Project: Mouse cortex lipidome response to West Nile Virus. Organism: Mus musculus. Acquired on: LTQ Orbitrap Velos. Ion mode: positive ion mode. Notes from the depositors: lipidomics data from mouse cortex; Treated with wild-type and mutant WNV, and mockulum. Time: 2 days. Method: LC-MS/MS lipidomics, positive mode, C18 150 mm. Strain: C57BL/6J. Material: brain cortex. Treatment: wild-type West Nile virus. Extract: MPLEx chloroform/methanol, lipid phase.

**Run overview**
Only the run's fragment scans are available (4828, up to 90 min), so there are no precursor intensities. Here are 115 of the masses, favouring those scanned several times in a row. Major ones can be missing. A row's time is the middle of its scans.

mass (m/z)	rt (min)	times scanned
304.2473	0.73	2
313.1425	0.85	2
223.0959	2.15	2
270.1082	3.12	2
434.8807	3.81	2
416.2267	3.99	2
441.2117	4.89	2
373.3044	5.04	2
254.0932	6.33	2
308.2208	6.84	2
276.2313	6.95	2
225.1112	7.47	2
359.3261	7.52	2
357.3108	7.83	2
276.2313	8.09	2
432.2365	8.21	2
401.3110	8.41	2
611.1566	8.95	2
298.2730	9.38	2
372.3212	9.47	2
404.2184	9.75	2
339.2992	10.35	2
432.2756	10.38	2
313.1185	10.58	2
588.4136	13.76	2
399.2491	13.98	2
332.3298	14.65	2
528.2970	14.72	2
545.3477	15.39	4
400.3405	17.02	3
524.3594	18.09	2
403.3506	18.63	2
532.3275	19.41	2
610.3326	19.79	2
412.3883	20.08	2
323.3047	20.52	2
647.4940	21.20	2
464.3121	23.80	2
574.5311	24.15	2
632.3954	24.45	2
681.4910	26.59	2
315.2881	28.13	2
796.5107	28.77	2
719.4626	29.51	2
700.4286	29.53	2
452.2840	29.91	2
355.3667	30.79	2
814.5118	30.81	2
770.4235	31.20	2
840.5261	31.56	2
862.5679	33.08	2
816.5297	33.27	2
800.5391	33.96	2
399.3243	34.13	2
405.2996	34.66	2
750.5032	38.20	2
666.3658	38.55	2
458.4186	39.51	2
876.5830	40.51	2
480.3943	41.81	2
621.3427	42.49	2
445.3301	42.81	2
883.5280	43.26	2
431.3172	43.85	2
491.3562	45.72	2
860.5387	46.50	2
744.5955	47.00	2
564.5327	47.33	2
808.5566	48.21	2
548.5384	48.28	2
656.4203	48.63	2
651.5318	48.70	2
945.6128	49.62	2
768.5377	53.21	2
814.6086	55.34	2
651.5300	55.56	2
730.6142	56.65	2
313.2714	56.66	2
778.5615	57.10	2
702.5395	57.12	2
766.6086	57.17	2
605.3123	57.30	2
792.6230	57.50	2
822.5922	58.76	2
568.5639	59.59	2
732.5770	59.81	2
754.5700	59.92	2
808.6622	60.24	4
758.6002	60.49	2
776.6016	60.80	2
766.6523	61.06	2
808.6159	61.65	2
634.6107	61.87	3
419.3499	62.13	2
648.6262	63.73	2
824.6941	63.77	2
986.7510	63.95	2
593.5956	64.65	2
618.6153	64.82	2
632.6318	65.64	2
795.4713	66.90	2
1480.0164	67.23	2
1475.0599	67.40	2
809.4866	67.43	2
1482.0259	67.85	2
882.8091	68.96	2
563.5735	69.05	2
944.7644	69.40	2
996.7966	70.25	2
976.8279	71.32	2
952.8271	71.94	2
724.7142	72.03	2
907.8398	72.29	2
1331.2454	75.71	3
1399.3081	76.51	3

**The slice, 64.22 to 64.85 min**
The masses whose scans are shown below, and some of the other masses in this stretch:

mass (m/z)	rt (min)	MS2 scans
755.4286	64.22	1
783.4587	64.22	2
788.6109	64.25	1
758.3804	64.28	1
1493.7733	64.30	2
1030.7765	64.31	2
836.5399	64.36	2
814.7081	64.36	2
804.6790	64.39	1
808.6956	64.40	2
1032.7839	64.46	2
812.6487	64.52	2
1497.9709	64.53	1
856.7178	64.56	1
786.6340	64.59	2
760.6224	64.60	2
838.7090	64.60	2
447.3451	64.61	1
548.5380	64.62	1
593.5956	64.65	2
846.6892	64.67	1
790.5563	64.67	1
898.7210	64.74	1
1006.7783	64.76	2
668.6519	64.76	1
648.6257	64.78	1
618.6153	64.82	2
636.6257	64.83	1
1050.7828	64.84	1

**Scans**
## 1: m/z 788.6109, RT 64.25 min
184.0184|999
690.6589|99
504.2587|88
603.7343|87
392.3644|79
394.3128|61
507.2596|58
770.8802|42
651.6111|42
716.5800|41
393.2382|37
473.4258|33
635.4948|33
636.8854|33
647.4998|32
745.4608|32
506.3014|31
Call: Ion formula probably C44H87NO8P+. This scan alone may not settle the call. Some main peaks are unassigned, so the spectrum may be mixed.

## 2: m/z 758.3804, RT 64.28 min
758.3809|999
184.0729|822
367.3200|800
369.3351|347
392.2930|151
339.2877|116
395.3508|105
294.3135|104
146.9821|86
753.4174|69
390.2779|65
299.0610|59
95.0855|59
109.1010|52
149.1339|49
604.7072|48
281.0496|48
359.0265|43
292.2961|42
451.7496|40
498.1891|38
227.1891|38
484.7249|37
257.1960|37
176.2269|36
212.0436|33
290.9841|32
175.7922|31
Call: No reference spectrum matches. No formula scored well. Low-mass fragments fit 109.1010 C8H13+, 95.0855 C7H11+.

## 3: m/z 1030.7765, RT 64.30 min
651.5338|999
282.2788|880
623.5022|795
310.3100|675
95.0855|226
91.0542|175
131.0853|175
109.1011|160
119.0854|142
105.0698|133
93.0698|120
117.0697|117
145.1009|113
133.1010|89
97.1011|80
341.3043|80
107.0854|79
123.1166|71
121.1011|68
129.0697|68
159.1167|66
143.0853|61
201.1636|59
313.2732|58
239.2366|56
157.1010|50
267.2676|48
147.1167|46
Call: Ion formula probably C61H109NO9P+. This scan alone may not settle the call. Confidence 0.70.
Structure candidates for C61H108NO9P [M+H]+, most likely first:
CCC=CCC=CCC=CCCCCCCCCCC(=O)OCC(COP(=O)(O)OCCNC(=O)CCCCCCCCCCCCCCC)OC(=O)CCCCCCCCCC=CCC=CCC=CCC 6%
CCC=CCC=CCC=CCC=CCC=CCC=CCCCCCCCCCCCCCCCCC(=O)OCC(COP(=O)(O)OCCNC(=O)CCCCCCCCCCCCCCC)OC(=O)CCC 3%
CCC=CCC=CCC=CCCCCCCCCCC(=O)OC(COC(=O)CCCCCCC=CCC=CCC=CCCCCC)COP(=O)(O)OCCNC(=O)CCCCCCCCCCCCCCC 3%
other 88%
Peaks:
m/z 91.0542 C7H7+
m/z 93.0698 C7H9+
m/z 95.0855 C7H11+
m/z 97.1011 C7H13+
m/z 105.0698 C8H9+
m/z 107.0854 C8H11+
m/z 109.1011 C8H13+
m/z 117.0697 C9H9+
m/z 119.0854 C9H11+
m/z 121.1011 C9H13+
m/z 123.1166 C9H15+
m/z 129.0697 C10H9+
m/z 131.0853 C10H11+
m/z 133.1010 C10H13+
m/z 143.0853 C11H11+
m/z 145.1009 C11H13+
m/z 147.1167 C11H15+
m/z 157.1010 C12H13+
m/z 159.1167 C12H15+
m/z 201.1636 C15H21+
m/z 239.2366 C16H31O+
m/z 267.2676 C18H35O+
m/z 282.2788 C18H36NO+
m/z 310.3100 C20H40NO+
m/z 313.2732 C19H37O3+
m/z 341.3043 C21H41O3+

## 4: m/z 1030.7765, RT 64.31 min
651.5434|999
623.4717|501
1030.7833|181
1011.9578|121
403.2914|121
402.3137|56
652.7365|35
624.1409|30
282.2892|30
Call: Ion formula probably C61H109NO9P+. This scan alone may not settle the call. Confidence 0.70.
Structure candidates for C61H108NO9P [M+H]+, most likely first:
CCC=CCC=CCC=CCCCCCCCCCC(=O)OCC(COP(=O)(O)OCCNC(=O)CCCCCCCCCCCCCCC)OC(=O)CCCCCCCCCC=CCC=CCC=CCC 6%
CCC=CCC=CCC=CCC=CCC=CCC=CCCCCCCCCCCCCCCCCC(=O)OCC(COP(=O)(O)OCCNC(=O)CCCCCCCCCCCCCCC)OC(=O)CCC 3%
CCC=CCC=CCC=CCCCCCCCCCC(=O)OC(COC(=O)CCCCCCC=CCC=CCC=CCCCCC)COP(=O)(O)OCCNC(=O)CCCCCCCCCCCCCCC 3%
other 88%

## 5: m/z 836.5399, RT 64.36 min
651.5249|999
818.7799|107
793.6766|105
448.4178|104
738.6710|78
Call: Ion formula probably C46H79NO10P+. Confidence 0.81. Likely class: Glycerophospholipids.

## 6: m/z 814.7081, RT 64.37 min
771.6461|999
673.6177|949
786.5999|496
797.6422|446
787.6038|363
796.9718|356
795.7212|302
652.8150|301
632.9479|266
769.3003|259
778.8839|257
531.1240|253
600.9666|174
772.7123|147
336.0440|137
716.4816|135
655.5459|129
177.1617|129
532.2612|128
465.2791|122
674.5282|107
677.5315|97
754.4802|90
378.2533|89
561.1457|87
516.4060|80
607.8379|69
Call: Ion formula probably C48H96NO8+. This scan alone may not settle the call.

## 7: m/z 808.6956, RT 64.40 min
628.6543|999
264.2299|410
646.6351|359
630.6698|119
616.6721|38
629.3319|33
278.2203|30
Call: The ion is C49H94NO7+. This scan alone may not settle the call.

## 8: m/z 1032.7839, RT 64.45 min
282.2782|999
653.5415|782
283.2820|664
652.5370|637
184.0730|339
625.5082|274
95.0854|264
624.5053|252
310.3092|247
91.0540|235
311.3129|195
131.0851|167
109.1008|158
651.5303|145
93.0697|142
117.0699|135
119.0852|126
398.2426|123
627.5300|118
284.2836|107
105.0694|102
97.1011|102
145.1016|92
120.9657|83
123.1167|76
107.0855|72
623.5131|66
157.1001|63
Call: Ion formula probably C61H109NO9P+. The selected precursor is its M+2 isotope peak. Confidence 0.63.

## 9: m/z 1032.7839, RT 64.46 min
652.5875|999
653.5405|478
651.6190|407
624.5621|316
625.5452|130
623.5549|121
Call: Ion formula probably C61H109NO9P+. The selected precursor is its M+2 isotope peak. Confidence 0.63.

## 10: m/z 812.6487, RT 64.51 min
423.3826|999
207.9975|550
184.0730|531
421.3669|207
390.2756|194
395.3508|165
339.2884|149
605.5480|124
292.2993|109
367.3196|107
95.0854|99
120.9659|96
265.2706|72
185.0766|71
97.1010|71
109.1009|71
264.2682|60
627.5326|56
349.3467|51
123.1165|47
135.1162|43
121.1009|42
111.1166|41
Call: The ion is C47H91NO7P+. Confidence 0.97. Likely class: Glycerophospholipids.
Peaks:
m/z 95.0854 C7H11+
m/z 97.1010 C7H13+
m/z 109.1009 C8H13+
m/z 111.1166 C8H15+
m/z 121.1009 C9H13+
m/z 123.1165 C9H15+
m/z 135.1162 C10H15+
m/z 184.0730 C5H15NO4P+
m/z 264.2682 C18H34N+
m/z 292.2993 C20H38N+
m/z 339.2884 C21H39O3+
m/z 349.3467 C24H45O+
m/z 367.3196 C23H43O3+
m/z 390.2756 C20H41NO4P+
m/z 395.3508 C25H47O3+
m/z 421.3669 C27H49O3+
m/z 423.3826 C27H51O3+
m/z 605.5480 C39H73O4+

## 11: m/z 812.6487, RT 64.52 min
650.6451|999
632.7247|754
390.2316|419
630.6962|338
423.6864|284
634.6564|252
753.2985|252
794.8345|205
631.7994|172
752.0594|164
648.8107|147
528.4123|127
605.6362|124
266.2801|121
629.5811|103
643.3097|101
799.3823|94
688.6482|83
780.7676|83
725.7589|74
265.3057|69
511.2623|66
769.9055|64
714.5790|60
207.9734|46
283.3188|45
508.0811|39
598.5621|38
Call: The ion is C47H91NO7P+. This scan alone may not settle the call.

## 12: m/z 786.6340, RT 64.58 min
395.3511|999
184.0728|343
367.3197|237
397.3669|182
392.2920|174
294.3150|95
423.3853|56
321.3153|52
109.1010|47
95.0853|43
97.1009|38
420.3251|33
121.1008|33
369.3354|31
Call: A weak lead: PE O-40:2, C45H88NO7P, [M+H]+. Confidence 0.54.
Peaks:
m/z 95.0853 C7H11+
m/z 109.1010 C8H13+
m/z 184.0728 C5H15NO4P+
m/z 294.3150 C20H40N+
m/z 321.3153 C22H41O+
m/z 367.3197 C23H43O3+
m/z 392.2920 C20H43NO4P+
m/z 395.3511 C25H47O3+
m/z 397.3669 C25H49O3+

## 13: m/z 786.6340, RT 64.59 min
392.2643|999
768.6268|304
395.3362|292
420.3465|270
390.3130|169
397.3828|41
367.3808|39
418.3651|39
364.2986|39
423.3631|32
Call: The ion is C45H89NO7P+. This scan alone may not settle the call.

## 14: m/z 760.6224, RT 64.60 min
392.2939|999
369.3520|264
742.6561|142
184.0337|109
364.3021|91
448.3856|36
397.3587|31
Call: Probably PE O-38:1, C43H86NO7P, as [M+H]+. Confidence 0.72.
Peaks:
m/z 369.3520 C27H45+
m/z 392.2939 C27H38NO+

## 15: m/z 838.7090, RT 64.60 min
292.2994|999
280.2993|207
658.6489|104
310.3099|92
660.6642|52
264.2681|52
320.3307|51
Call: C50H96NO8+; most likely C50H95NO8 as [M+H]+. No structure assigned. Confidence 0.98. Likely class: Sphingolipids.
Peaks:
m/z 264.2681 C18H34N+
m/z 280.2993 C19H38N+
m/z 292.2994 C20H38N+
m/z 310.3099 C20H40NO+
m/z 320.3307 C22H42N+
m/z 658.6489 C44H84NO2+ loss of C6H12O6
m/z 660.6642 C44H86NO2+ loss of C6H10O6

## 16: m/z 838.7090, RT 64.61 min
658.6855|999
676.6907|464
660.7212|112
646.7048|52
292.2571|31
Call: C50H96NO8+; most likely C50H95NO8 as [M+H]+. No structure assigned. Confidence 0.91. Likely class: Sphingolipids. This scan alone may not settle the call.
Peaks:
m/z 658.6855 C45H88NO+ loss of C5H8O7

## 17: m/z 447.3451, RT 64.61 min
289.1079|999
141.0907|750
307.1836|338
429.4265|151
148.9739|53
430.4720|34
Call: Ion formula probably C28H47O4+. This scan alone may not settle the call. Some main peaks are unassigned, so the spectrum may be mixed.

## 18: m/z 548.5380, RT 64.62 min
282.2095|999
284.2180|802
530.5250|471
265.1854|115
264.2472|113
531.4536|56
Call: The ion is C36H70NO2+. This scan alone may not settle the call. Some main peaks are unassigned, so the spectrum may be mixed.

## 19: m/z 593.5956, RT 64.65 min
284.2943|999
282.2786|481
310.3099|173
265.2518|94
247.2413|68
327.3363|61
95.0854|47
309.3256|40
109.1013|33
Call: C38H77N2O2+; most likely C38H76N2O2 as [M+H]+. No structure assigned. Confidence 0.99. Likely class: Fatty Acyls.
Structure candidates for C38H76N2O2 [M+H]+, most likely first:
N-[1-(octadecanoylamino)ethyl]octadecanamide, CCCCCCCCCCCCCCCCCC(=O)NC(C)NC(=O)CCCCCCCCCCCCCCCCC 38%
other 62%
Peaks:
m/z 95.0854 C7H11+
m/z 247.2413 C18H31+
m/z 265.2518 C18H33O+
m/z 282.2786 C18H36NO+
m/z 284.2943 C18H38NO+
m/z 309.3256 C20H41N2+
m/z 310.3099 C20H40NO+
m/z 327.3363 C20H43N2O+

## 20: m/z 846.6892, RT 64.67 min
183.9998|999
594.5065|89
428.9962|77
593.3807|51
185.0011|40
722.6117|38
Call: Ion formula probably C48H97NO8P+. This scan alone may not settle the call. Confidence 0.72.
Peaks:
m/z 183.9998 C3H7NO6P+
m/z 594.5065 C36H68NO5+

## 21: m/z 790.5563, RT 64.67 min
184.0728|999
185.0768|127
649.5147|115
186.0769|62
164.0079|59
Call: A weak lead: PS 36:1, C42H80NO10P, [M+H]+. This spectrum alone may not be enough to confirm it. Confidence 0.58.
Peaks:
m/z 184.0728 C5H15NO4P+
m/z 649.5147 C36H74O7P+ loss of C6H7NO3

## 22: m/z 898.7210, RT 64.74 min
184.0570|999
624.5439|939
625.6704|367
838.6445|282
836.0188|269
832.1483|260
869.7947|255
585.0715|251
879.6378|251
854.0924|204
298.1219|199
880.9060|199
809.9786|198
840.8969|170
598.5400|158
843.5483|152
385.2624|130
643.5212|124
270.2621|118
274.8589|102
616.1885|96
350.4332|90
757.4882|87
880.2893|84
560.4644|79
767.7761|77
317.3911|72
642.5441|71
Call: Ion formula probably C52H101NO8P+. This scan alone may not settle the call.

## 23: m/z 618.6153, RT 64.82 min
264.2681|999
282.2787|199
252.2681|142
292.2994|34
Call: Lipid: Cer 18:1;O2/23:0 (C41H81NO3, [M+H-H2O]+).
Peaks:
m/z 252.2681 C17H34N+
m/z 264.2681 C18H34N+
m/z 282.2787 C18H36NO+

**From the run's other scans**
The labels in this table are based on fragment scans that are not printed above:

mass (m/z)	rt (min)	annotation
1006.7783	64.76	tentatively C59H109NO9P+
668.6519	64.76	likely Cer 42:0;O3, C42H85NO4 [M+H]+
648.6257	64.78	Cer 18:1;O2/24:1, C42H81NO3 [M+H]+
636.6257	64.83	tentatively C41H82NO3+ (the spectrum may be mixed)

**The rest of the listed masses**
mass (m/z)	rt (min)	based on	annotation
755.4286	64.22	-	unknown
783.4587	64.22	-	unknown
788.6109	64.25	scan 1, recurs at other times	tentatively C44H87NO8P+ (the spectrum may be mixed) (perhaps background, or a peak's tail)
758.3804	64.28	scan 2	unknown
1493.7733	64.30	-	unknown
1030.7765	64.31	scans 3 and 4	tentatively C61H109NO9P+
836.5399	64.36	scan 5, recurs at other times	tentatively C46H79NO10P+ (perhaps background, or a peak's tail)
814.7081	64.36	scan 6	tentatively C48H96NO8+
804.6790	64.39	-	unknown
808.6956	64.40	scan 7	probably C49H94NO7+
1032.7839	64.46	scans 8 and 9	perhaps an isotope peak of C61H109NO9P+
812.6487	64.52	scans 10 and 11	C47H91NO7P+
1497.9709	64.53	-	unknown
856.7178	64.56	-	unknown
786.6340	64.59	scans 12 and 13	tentatively PE O-40:2, C45H88NO7P [M+H]+
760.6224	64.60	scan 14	likely PE O-38:1, C43H86NO7P [M+H]+
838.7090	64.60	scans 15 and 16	probably C50H95NO8 [M+H]+
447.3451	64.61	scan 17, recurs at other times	tentatively C28H47O4+ (the spectrum may be mixed) (perhaps background, or a peak's tail)
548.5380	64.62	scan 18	probably C36H70NO2+ (the spectrum may be mixed)
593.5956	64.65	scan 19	probably C38H76N2O2 [M+H]+
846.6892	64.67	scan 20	tentatively C48H97NO8P+
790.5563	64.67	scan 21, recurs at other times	tentatively PS 36:1, C42H80NO10P [M+H]+ (perhaps background, or a peak's tail)
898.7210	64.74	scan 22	tentatively C52H101NO8P+
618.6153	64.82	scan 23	Cer 18:1;O2/23:0, C41H81NO3 [M+H-H2O]+
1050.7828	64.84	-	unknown